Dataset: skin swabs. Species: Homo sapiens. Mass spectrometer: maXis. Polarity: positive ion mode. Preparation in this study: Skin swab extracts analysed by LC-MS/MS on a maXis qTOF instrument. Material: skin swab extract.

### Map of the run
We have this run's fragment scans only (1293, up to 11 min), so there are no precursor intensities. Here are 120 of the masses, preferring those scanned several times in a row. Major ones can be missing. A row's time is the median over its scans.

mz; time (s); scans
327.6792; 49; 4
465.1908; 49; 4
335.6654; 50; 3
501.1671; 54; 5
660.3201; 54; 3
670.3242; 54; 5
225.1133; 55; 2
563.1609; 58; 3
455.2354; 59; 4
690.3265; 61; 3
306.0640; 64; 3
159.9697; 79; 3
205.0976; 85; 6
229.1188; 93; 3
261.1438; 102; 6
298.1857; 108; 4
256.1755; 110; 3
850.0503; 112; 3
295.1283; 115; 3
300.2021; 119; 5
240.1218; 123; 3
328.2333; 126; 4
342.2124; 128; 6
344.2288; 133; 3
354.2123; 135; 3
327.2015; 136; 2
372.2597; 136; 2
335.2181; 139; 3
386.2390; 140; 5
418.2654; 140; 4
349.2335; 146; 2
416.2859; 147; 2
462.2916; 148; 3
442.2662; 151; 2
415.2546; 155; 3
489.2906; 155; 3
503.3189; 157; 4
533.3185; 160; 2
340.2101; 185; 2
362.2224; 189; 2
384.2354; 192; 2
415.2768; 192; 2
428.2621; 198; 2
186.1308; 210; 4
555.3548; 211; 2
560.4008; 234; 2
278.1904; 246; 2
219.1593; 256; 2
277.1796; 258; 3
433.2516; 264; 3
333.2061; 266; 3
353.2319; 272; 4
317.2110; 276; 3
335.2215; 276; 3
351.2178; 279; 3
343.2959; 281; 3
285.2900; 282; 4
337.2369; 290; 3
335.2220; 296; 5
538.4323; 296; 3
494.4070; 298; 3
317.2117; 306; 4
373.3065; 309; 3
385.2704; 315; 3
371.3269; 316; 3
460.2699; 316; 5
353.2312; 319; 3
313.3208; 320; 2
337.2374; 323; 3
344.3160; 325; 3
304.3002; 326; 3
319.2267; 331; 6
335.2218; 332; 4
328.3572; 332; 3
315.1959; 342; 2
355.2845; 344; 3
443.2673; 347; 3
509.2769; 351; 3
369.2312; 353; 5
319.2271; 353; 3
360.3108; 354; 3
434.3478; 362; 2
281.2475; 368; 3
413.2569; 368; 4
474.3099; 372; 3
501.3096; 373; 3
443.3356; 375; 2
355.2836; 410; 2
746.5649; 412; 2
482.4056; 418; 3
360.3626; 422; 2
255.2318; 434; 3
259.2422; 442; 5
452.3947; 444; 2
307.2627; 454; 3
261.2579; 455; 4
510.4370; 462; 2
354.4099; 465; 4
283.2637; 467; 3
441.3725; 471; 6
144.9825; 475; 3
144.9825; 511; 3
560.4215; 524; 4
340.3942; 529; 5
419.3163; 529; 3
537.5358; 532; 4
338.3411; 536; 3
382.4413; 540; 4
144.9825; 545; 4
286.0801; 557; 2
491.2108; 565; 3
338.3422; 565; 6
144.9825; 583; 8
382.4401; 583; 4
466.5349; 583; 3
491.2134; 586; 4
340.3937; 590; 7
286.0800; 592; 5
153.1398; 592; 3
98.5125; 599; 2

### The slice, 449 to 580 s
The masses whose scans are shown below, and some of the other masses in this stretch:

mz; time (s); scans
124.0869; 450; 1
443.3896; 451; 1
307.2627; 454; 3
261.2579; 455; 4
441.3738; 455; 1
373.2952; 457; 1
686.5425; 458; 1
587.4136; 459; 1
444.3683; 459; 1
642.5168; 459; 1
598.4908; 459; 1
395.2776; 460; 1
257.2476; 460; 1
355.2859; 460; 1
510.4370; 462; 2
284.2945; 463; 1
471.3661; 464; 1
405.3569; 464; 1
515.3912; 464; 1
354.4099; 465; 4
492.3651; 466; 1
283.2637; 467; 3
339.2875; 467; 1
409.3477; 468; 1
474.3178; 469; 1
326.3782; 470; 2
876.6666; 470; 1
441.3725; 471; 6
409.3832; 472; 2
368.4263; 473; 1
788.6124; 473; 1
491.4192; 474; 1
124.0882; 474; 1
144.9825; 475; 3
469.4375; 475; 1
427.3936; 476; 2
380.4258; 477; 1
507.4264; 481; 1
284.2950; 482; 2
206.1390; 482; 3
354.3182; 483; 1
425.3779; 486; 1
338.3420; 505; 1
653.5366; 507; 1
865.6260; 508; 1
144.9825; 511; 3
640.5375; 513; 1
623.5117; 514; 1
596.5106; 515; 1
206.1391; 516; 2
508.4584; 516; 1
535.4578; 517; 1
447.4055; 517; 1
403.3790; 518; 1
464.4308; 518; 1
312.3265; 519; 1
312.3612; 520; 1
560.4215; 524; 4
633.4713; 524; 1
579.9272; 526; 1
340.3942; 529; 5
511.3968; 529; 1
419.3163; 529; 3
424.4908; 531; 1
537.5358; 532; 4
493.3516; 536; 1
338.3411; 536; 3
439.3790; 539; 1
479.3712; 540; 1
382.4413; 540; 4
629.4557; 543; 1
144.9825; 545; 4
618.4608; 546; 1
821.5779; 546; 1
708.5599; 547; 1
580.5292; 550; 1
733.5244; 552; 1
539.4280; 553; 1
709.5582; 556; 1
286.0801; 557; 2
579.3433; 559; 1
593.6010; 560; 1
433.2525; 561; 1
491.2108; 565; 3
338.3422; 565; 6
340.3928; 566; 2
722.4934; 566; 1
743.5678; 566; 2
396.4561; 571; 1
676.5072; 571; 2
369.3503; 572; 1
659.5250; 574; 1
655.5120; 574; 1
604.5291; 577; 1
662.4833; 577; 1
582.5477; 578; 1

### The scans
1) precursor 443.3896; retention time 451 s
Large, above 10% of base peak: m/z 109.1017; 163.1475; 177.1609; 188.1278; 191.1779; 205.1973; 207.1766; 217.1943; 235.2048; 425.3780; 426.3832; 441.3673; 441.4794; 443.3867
Ion formula C30H51O2+; adduct and structure open. Likely class: Prenol lipids.
Peak assignments: 109.1017 C8H13+; 163.1475 C12H19+; 191.1779 C14H23+; 205.1973 C15H25+; 217.1943 C16H25+; 235.2048 C16H27O+; 425.3780 C30H49O+; 443.3867 precursor

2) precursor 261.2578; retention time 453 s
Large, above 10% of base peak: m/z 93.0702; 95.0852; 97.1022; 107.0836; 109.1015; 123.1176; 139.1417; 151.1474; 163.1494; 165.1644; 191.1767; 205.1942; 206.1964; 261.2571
Ion formula C19H33+; adduct and structure open.
Peak assignments: 93.0702 C7H9+; 95.0852 C7H11+; 97.1022 C7H13+; 107.0836 C8H11+; 109.1015 C8H13+; 123.1176 C9H15+; 151.1474 C11H19+; 163.1494 C12H19+; 165.1644 C12H21+; 205.1942 C15H25+; 261.2571 precursor

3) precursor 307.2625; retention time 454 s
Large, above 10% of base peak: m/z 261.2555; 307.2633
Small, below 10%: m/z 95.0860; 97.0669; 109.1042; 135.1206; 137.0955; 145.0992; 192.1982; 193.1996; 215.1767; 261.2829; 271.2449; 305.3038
Likely formula C20H34O2 ([M+H]+, ion C20H35O2+).

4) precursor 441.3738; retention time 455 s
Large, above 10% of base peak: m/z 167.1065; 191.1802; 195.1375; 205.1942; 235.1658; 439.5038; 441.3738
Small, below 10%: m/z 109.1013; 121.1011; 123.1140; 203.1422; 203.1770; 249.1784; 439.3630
Best ion formula, uncertain: C30H49O2+.

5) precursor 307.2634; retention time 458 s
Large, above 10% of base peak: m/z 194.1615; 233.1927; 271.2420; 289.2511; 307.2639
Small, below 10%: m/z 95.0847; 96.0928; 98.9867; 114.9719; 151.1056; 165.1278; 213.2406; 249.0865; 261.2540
Likely formula C20H34O2 ([M+H]+, ion C20H35O2+).

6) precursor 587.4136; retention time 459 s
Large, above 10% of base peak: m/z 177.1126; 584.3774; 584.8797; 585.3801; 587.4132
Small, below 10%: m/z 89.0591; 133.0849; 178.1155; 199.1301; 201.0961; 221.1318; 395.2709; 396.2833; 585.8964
Small ions: 89.0591 C4H9O2+. Possible markers: 89.0591 (polyethylene glycol unit).

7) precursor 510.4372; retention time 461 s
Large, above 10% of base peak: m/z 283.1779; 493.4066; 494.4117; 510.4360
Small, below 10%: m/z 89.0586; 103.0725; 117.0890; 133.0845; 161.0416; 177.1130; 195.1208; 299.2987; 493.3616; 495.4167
[M+NH4]+ of C27H56O7; a weak lead is CCCCCCCCCCCCCCCOCCOCCOCCOCCOCCOCCO or something close to it. Likely class: Organooxygen compounds.
Peak assignments: 117.0890 C6H13O2+; 195.1208 C8H19O5+; 283.1779 C12H27O7+; 493.4066 C27H57O7+; 510.4360 precursor

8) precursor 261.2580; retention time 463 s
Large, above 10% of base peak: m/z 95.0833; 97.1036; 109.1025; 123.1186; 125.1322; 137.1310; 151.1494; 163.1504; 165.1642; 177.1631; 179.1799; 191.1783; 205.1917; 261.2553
Ion formula C19H33+; adduct and structure open. This scan alone may not settle the call.
Peak assignments: 109.1025 C8H13+; 125.1322 C9H17+; 137.1310 C10H17+; 151.1494 C11H19+; 165.1642 C12H21+; 177.1631 C13H21+; 179.1799 C13H23+; 191.1783 C14H23+; 261.2553 precursor

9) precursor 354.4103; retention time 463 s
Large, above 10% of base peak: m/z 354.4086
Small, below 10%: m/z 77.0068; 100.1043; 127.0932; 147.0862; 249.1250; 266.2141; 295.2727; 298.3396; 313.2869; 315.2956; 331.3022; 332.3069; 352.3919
Best ion formula, uncertain: C24H52N+.

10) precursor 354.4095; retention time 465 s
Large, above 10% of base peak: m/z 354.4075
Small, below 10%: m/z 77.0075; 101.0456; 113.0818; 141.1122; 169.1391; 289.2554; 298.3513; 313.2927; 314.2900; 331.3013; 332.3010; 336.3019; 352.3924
Best ion formula, uncertain: C24H52N+.

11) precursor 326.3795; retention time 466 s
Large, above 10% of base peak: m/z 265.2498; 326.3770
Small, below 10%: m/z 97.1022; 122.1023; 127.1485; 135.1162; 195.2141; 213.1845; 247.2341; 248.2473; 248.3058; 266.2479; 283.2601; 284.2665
Small ions: 127.1485 C9H19+, 97.1022 C7H13+.

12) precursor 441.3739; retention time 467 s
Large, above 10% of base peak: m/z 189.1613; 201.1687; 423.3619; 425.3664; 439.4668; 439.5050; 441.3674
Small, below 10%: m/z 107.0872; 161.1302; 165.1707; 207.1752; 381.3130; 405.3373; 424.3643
Ion formula C30H49O2+; adduct and structure open.

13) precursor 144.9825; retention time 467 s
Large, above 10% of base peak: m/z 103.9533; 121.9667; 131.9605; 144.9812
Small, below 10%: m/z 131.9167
Likely chromium adduct ion: CrC2H7NO3+.

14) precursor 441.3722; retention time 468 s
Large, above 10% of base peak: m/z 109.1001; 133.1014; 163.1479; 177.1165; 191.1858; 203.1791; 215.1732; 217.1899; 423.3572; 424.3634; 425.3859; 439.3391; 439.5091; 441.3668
Ion formula C30H49O2+; adduct and structure open. Much of the strong signal is not assigned to this ion.

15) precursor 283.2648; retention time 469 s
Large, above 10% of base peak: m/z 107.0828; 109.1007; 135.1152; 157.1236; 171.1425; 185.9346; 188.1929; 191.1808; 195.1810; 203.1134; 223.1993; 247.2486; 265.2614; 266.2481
Best ion formula, uncertain: C18H35O2+. This scan alone may not settle the call. Much of the strong signal is not assigned to this ion.

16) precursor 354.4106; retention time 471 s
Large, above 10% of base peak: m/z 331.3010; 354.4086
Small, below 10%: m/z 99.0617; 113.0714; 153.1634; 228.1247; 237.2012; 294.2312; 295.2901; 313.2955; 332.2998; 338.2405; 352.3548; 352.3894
Small ions: 153.1634 C11H21+, 113.0714 C5H9N2O+.

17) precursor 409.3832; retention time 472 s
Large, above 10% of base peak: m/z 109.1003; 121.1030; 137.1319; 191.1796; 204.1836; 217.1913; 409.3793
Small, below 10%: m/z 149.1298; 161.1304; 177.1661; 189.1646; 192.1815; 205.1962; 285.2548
Best ion formula, uncertain: C30H49+.

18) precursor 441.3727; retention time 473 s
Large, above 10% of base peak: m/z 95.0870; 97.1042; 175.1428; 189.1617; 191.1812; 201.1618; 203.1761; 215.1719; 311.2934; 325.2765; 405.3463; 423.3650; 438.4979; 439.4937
Precursor loses H2O to 423.3650. Small ions: 95.0870 C7H11+.

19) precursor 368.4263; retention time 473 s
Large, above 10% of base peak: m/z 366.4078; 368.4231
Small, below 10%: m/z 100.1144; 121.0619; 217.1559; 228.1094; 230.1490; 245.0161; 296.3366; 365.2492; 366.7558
Best ion formula, uncertain: C25H54N+.

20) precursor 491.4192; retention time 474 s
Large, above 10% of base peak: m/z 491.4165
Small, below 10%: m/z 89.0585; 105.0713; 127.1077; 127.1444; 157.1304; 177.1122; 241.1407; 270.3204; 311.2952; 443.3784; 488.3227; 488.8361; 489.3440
Ion formula C28H56N2NaO3+; adduct and structure open. Another ion of the same compound would help confirm this.

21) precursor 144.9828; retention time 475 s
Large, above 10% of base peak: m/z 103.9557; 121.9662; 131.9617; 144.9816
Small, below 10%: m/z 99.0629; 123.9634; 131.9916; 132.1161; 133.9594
Best ion formula, uncertain: C5H2N2NaS+. This scan alone may not settle the call. Much of the strong signal is not assigned to this ion.

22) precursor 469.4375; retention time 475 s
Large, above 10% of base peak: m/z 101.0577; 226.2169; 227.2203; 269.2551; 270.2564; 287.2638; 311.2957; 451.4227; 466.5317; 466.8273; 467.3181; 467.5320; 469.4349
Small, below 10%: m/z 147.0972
Ion formula C28H57N2O3+; adduct and structure open. This scan alone may not settle the call.

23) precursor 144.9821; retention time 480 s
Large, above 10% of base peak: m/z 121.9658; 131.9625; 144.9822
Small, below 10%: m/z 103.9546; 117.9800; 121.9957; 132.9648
Reads as inorganic or metal-containing ion.

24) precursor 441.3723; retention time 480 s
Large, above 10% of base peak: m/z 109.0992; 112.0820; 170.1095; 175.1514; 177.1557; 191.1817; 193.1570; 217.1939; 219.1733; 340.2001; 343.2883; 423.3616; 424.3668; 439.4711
Ion formula C30H49O2+; adduct and structure open.

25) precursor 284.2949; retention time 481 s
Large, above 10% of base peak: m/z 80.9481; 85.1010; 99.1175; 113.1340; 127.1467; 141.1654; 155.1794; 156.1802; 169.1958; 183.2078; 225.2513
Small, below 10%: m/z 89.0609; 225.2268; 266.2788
Ion formula C18H38NO+; adduct and structure open.
Peak assignments: 85.1010 C6H13+; 99.1175 C7H15+; 113.1340 C8H17+; 127.1467 C9H19+; 141.1654 C10H21+; 155.1794 C11H23+; 169.1958 C12H25+

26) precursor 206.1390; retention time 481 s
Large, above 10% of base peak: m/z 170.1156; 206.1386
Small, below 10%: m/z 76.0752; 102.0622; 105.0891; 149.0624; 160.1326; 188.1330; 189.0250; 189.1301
Tentatively Dexpanthenol, CC(C)(CO)C(O)C(=O)NCCCO (C9H19NO4, [M+H]+).
Candidates for C9H19NO4 [M+H]+, with the chance of each: Dexpanthenol, CC(C)(CO)C(O)C(=O)NCCCO, p=0.61; 6-(3-aminopropoxy)cyclohexane-1,2,4-triol, NCCCOC1CC(O)CC(O)C1O, p=0.03; 2-(hydroxymethyl)-6-propylpiperidine-3,4,5-triol, CCCC1NC(CO)C(O)C(O)C1O, p=0.03; other, p=0.33
Peak assignments: 76.0752 C3H10NO+; 105.0891 C5H13O2+; 160.1326 C8H18NO2+; 170.1156 C9H16NO2+; 206.1386 precursor

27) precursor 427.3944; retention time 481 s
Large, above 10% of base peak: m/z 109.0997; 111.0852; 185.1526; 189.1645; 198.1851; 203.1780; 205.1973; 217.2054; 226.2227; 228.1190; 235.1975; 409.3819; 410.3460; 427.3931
Best ion formula, uncertain: C30H51O+.

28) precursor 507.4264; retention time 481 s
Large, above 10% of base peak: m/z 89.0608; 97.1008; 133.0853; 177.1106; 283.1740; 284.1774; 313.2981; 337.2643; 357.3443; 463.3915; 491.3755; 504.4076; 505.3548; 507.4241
Ion formula C28H59O7+; adduct and structure open. This scan alone may not settle the call.

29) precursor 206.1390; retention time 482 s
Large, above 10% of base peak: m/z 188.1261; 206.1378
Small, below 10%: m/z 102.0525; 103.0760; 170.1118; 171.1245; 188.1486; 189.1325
[M+H]+ of C9H19NO4, probably Dexpanthenol, CC(C)(CO)C(O)C(=O)NCCCO. Likely class: Fatty Acyls. This scan alone may not settle the call.
Candidates for C9H19NO4 [M+H]+, with the chance of each: Dexpanthenol, CC(C)(CO)C(O)C(=O)NCCCO, p=0.86; other, p=0.14
Peak assignments: 103.0760 C5H11O2+; 188.1261 C9H18NO3+; 206.1378 precursor

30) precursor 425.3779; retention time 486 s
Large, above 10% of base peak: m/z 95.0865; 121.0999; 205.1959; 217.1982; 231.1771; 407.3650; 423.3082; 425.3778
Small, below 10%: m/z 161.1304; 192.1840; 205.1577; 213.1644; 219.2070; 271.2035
Ion formula C30H49O+; adduct and structure open. This scan alone may not settle the call.

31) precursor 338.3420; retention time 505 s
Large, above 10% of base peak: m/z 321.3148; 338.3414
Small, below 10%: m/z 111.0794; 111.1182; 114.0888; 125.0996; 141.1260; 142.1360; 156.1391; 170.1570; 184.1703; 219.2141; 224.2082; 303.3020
Likely the lipid FA 22:1 amide (C22H43NO, [M+H]+).
Peak assignments: 111.0794 C7H11O+; 111.1182 C8H15+; 141.1260 C9H17O+; 156.1391 C9H18NO+; 184.1703 C11H22NO+; 303.3020 C22H39+; 321.3148 C22H41O+; 338.3414 precursor

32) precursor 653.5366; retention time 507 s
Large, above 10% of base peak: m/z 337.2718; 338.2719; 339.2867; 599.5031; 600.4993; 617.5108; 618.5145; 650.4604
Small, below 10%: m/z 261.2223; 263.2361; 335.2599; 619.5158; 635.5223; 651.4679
Likely formula C39H72O7 ([M+H]+, ion C39H73O7+).
Peak assignments: 261.2223 C18H29O+; 263.2361 C18H31O+; 335.2599 C21H35O3+; 337.2718 C21H37O3+; 339.2867 C21H39O3+; 599.5031 C39H67O4+; 617.5108 C39H69O5+; 635.5223 C39H71O6+

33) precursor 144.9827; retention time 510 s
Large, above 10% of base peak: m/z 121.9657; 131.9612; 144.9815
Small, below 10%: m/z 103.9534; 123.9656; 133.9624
Best ion formula, uncertain: C5H2N2NaS+. This scan alone may not settle the call. Much of the strong signal is not assigned to this ion.

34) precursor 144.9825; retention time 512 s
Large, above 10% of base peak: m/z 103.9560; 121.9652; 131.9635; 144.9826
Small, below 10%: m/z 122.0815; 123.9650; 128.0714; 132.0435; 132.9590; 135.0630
Best ion formula, uncertain: C5H2N2NaS+. This scan alone may not settle the call. Much of the strong signal is not assigned to this ion.

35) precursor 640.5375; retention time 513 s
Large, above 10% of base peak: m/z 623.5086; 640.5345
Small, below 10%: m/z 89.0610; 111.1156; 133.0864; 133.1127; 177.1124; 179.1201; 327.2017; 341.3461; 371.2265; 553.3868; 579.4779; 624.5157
[M+NH4]+ of C34H70O9; a weak lead is CCCCCCCCCCCCCCCCCCOCCOCCOCCOCCOCCOCCOCCOCCO or something close to it. Likely class: Organooxygen compounds.
Candidates for C34H70O9 [M+NH4]+, with the chance of each: CCCCCCCCCCCCCCCCCCOCCOCCOCCOCCOCCOCCOCCOCCO, p=0.43; other, p=0.57
Peak assignments: 111.1156 C8H15+; 327.2017 C14H31O8+; 371.2265 C16H35O9+; 579.4779 C32H67O8+; 623.5086 C34H71O9+; 640.5345 precursor

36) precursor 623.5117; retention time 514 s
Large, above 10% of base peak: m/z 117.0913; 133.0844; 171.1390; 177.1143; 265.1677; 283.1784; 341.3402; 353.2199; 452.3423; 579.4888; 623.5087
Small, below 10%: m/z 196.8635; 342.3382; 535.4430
Comes out with scan 35, and together they fit one molecule, C34H70O9, as [M+NH4]+ there and [M+H]+ here. So this ion is probably C34H71O9+.

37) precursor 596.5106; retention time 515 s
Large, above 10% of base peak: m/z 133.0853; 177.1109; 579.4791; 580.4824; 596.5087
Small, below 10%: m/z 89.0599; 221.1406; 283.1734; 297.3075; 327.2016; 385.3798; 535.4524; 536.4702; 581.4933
Ion formula C32H70NO8+; adduct and structure open. Likely class: Organooxygen compounds.
Peak assignments: 283.1734 C12H27O7+; 327.2016 C14H31O8+; 535.4524 C30H63O7+; 579.4791 C32H67O8+; 580.4824 C31H66NO8+; 596.5087 precursor

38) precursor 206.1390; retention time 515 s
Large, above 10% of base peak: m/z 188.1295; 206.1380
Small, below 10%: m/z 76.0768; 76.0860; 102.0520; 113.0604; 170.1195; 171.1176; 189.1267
[M+H]+ of C9H19NO4; a weak lead is Dexpanthenol, CC(C)(CO)C(O)C(=O)NCCCO or something close to it.
Candidates for C9H19NO4 [M+H]+, with the chance of each: Dexpanthenol, CC(C)(CO)C(O)C(=O)NCCCO, p=0.34; 2,4-dihydroxy-N-(3-hydroxypropyl)-2,3-dimethylbutanamide, CC(CO)C(C)(O)C(=O)NCCCO, p=0.06; CC(O)CNC(=O)C(O)C(C)(C)CO (in silico), p=0.03; other, p=0.57
Peak assignments: 76.0768 C3H10NO+; 113.0604 C6H9O2+; 188.1295 C9H18NO3+; 206.1380 precursor

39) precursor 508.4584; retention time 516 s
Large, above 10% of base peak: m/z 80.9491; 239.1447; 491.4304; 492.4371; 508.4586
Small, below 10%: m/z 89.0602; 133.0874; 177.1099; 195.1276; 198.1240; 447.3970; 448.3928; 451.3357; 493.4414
Likely formula C28H58O6 ([M+NH4]+, ion C28H62NO6+). Likely class: Organooxygen compounds.
Candidates for C28H58O6 [M+NH4]+, with the chance of each: 2-[2-[2-[2-(2-octadecoxyethoxy)ethoxy]ethoxy]ethoxy]ethanol, CCCCCCCCCCCCCCCCCCOCCOCCOCCOCCOCCO, p=0.44; other, p=0.56
Peak assignments: 491.4304 C28H59O6+; 508.4586 precursor

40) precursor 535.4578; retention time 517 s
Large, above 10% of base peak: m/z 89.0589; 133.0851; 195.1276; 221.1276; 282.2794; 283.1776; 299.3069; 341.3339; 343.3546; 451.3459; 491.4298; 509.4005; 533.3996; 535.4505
Best ion formula, uncertain: C30H63O7+. This scan alone may not settle the call. Much of the strong signal is not assigned to this ion.

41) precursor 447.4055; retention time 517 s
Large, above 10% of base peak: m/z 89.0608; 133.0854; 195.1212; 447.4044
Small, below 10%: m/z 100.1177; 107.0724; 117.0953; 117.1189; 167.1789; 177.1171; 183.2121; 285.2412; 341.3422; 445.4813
Likely formula C26H54O5 ([M+H]+, ion C26H55O5+).
Candidates for C26H54O5 [M+H]+, with the chance of each: 2-[2-[2-(2-octadecoxyethoxy)ethoxy]ethoxy]ethanol, CCCCCCCCCCCCCCCCCCOCCOCCOCCOCCO, p=0.49; other, p=0.51
Peak assignments: 167.1789 C12H23+; 183.2121 C13H27+; 195.1212 C8H19O5+; 341.3422 C22H45O2+; 447.4044 precursor

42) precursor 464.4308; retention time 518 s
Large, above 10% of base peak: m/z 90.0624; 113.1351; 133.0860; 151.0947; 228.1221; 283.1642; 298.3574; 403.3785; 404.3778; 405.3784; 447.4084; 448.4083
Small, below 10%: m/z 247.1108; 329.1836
Comes out with scan 41, and the two masses fit one molecule, C26H54O5, as [M+H]+ there and [M+NH4]+ here. That would make the ion C26H58NO5+.
Peak assignments: 151.0947 C6H15O4+; 403.3785 C24H51O4+; 447.4084 C26H55O5+

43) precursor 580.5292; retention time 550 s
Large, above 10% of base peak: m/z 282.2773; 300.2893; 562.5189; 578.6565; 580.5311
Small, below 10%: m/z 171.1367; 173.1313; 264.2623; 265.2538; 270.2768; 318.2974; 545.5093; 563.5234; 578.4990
Likely formula C36H69NO4 ([M+H]+, ion C36H70NO4+).
Peak assignments: 171.1367 C10H19O2+; 173.1313 C13H17+; 265.2538 C18H33O+; 270.2768 C17H36NO+; 282.2773 C18H36NO+; 300.2893 C18H38NO2+; 318.2974 C18H40NO3+; 562.5189 C36H68NO3+; 580.5311 precursor

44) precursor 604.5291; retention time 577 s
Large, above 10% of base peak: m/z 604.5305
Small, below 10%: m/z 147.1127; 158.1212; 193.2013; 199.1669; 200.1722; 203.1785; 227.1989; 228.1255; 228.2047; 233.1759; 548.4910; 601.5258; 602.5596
Ion formula C36H71NNaO4+; adduct and structure open. Another ion of the same compound would help confirm this.

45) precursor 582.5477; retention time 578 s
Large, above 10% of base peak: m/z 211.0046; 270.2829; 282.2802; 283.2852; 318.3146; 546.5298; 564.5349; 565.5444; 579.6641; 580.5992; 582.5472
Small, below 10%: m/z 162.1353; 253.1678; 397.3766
A weak lead: Cer 36:1;O3, C36H71NO4, [M+H]+.

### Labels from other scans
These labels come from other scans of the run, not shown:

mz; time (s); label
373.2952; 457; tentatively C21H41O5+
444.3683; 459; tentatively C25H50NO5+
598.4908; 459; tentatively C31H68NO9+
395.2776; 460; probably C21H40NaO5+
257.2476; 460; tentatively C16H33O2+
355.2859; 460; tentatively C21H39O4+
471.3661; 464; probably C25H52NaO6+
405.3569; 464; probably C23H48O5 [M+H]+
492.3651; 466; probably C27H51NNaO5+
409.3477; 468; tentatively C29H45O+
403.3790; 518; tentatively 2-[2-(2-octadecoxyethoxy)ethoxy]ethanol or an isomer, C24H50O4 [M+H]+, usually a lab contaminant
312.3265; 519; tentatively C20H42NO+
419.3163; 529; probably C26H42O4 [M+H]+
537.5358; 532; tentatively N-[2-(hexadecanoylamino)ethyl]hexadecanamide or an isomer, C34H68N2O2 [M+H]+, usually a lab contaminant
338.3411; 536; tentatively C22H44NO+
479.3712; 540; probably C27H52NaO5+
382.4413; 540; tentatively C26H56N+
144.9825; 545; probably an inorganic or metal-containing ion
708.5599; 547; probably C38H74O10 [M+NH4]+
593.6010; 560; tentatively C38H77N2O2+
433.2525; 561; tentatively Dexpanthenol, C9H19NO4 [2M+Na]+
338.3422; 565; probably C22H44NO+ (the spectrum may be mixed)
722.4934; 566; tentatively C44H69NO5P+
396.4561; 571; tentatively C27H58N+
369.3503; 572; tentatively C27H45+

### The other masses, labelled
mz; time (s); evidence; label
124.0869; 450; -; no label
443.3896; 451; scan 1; C30H51O2+
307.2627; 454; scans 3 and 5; probably C20H34O2 [M+H]+
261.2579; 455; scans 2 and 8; C19H33+
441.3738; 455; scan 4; tentatively C30H49O2+
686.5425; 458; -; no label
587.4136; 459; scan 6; no label
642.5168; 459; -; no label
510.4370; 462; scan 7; tentatively CCCCCCCCCCCCCCCOCCOCCOCCOCCOCCOCCO or an isomer, C27H56O7 [M+NH4]+, usually a lab contaminant
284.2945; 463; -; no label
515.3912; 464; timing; probably [M+Na]+ of the molecule that gives 510.4370 (tentatively CCCCCCCCCCCCCCCOCCOCCOCCOCCOCCOCCO or an isomer), usually a lab contaminant
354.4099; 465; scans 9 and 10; tentatively C24H52N+
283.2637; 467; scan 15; tentatively C18H35O2+ (the spectrum may be mixed)
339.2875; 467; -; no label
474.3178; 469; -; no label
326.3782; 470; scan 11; no label
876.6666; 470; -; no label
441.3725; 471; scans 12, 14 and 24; probably C30H49O2+
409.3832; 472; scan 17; tentatively C30H49+
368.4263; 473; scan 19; tentatively C25H54N+
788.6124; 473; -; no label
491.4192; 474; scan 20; probably C28H56N2NaO3+
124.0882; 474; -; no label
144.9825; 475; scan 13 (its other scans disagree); probably a chromium adduct ion
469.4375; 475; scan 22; probably C28H57N2O3+
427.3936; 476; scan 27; tentatively C30H51O+
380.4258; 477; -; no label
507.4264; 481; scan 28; probably C28H59O7+
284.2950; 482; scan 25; C18H38NO+
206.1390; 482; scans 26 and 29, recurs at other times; likely Dexpanthenol, C9H19NO4 [M+H]+ (perhaps background, or a peak's tail)
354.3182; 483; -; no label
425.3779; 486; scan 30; probably C30H49O+
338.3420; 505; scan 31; likely FA 22:1 amide, C22H43NO [M+H]+, usually a lab contaminant
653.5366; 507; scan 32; probably C39H72O7 [M+H]+
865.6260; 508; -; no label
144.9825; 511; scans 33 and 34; tentatively C5H2N2NaS+ (the spectrum may be mixed)
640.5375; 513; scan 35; tentatively CCCCCCCCCCCCCCCCCCOCCOCCOCCOCCOCCOCCOCCOCCO or an isomer, C34H70O9 [M+NH4]+, usually a lab contaminant
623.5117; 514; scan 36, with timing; probably [M+H]+ of the molecule that gives 640.5375 (tentatively CCCCCCCCCCCCCCCCCCOCCOCCOCCOCCOCCOCCOCCOCCO or an isomer), usually a lab contaminant
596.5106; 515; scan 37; C32H70NO8+
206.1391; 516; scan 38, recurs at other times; tentatively Dexpanthenol or an isomer, C9H19NO4 [M+H]+ (perhaps background, or a peak's tail)
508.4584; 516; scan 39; probably C28H58O6 [M+NH4]+
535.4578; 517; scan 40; tentatively C30H63O7+ (the spectrum may be mixed)
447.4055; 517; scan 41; probably C26H54O5 [M+H]+
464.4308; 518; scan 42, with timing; probably [M+NH4]+ of the molecule that gives 447.4055 (C26H54O5)
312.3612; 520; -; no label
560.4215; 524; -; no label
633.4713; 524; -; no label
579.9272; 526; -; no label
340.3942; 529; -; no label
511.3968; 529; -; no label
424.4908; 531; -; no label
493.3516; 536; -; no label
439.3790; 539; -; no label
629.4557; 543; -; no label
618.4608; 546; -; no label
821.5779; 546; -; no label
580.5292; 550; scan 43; probably C36H69NO4 [M+H]+
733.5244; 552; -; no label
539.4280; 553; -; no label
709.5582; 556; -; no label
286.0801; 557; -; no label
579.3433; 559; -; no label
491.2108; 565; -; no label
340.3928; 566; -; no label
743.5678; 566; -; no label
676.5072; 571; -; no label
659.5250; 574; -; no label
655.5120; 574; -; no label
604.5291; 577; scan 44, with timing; probably [M+Na]+ of the molecule that gives 582.5477 (tentatively Cer 36:1;O3)
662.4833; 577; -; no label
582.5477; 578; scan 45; tentatively Cer 36:1;O3, C36H71NO4 [M+H]+

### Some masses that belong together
- At 462 s, 2 masses probably come from one molecule, tentatively CCCCCCCCCCCCCCCOCCOCCOCCOCCOCCOCCO or an isomer (C27H56O7), usually a lab contaminant: 510.4370 [M+NH4]+ and 515.3912 [M+Na]+.
- At 513 s, 2 masses probably come from one molecule, tentatively CCCCCCCCCCCCCCCCCCOCCOCCOCCOCCOCCOCCOCCOCCO or an isomer (C34H70O9), usually a lab contaminant: 640.5375 [M+NH4]+ and 623.5117 [M+H]+.
- At 517 s, 2 masses probably come from one molecule, C26H54O5: 447.4055 [M+H]+ and 464.4308 [M+NH4]+.
- At 578 s, 2 masses probably come from one molecule, tentatively Cer 36:1;O3 (C36H71NO4): 582.5477 [M+H]+ and 604.5291 [M+Na]+.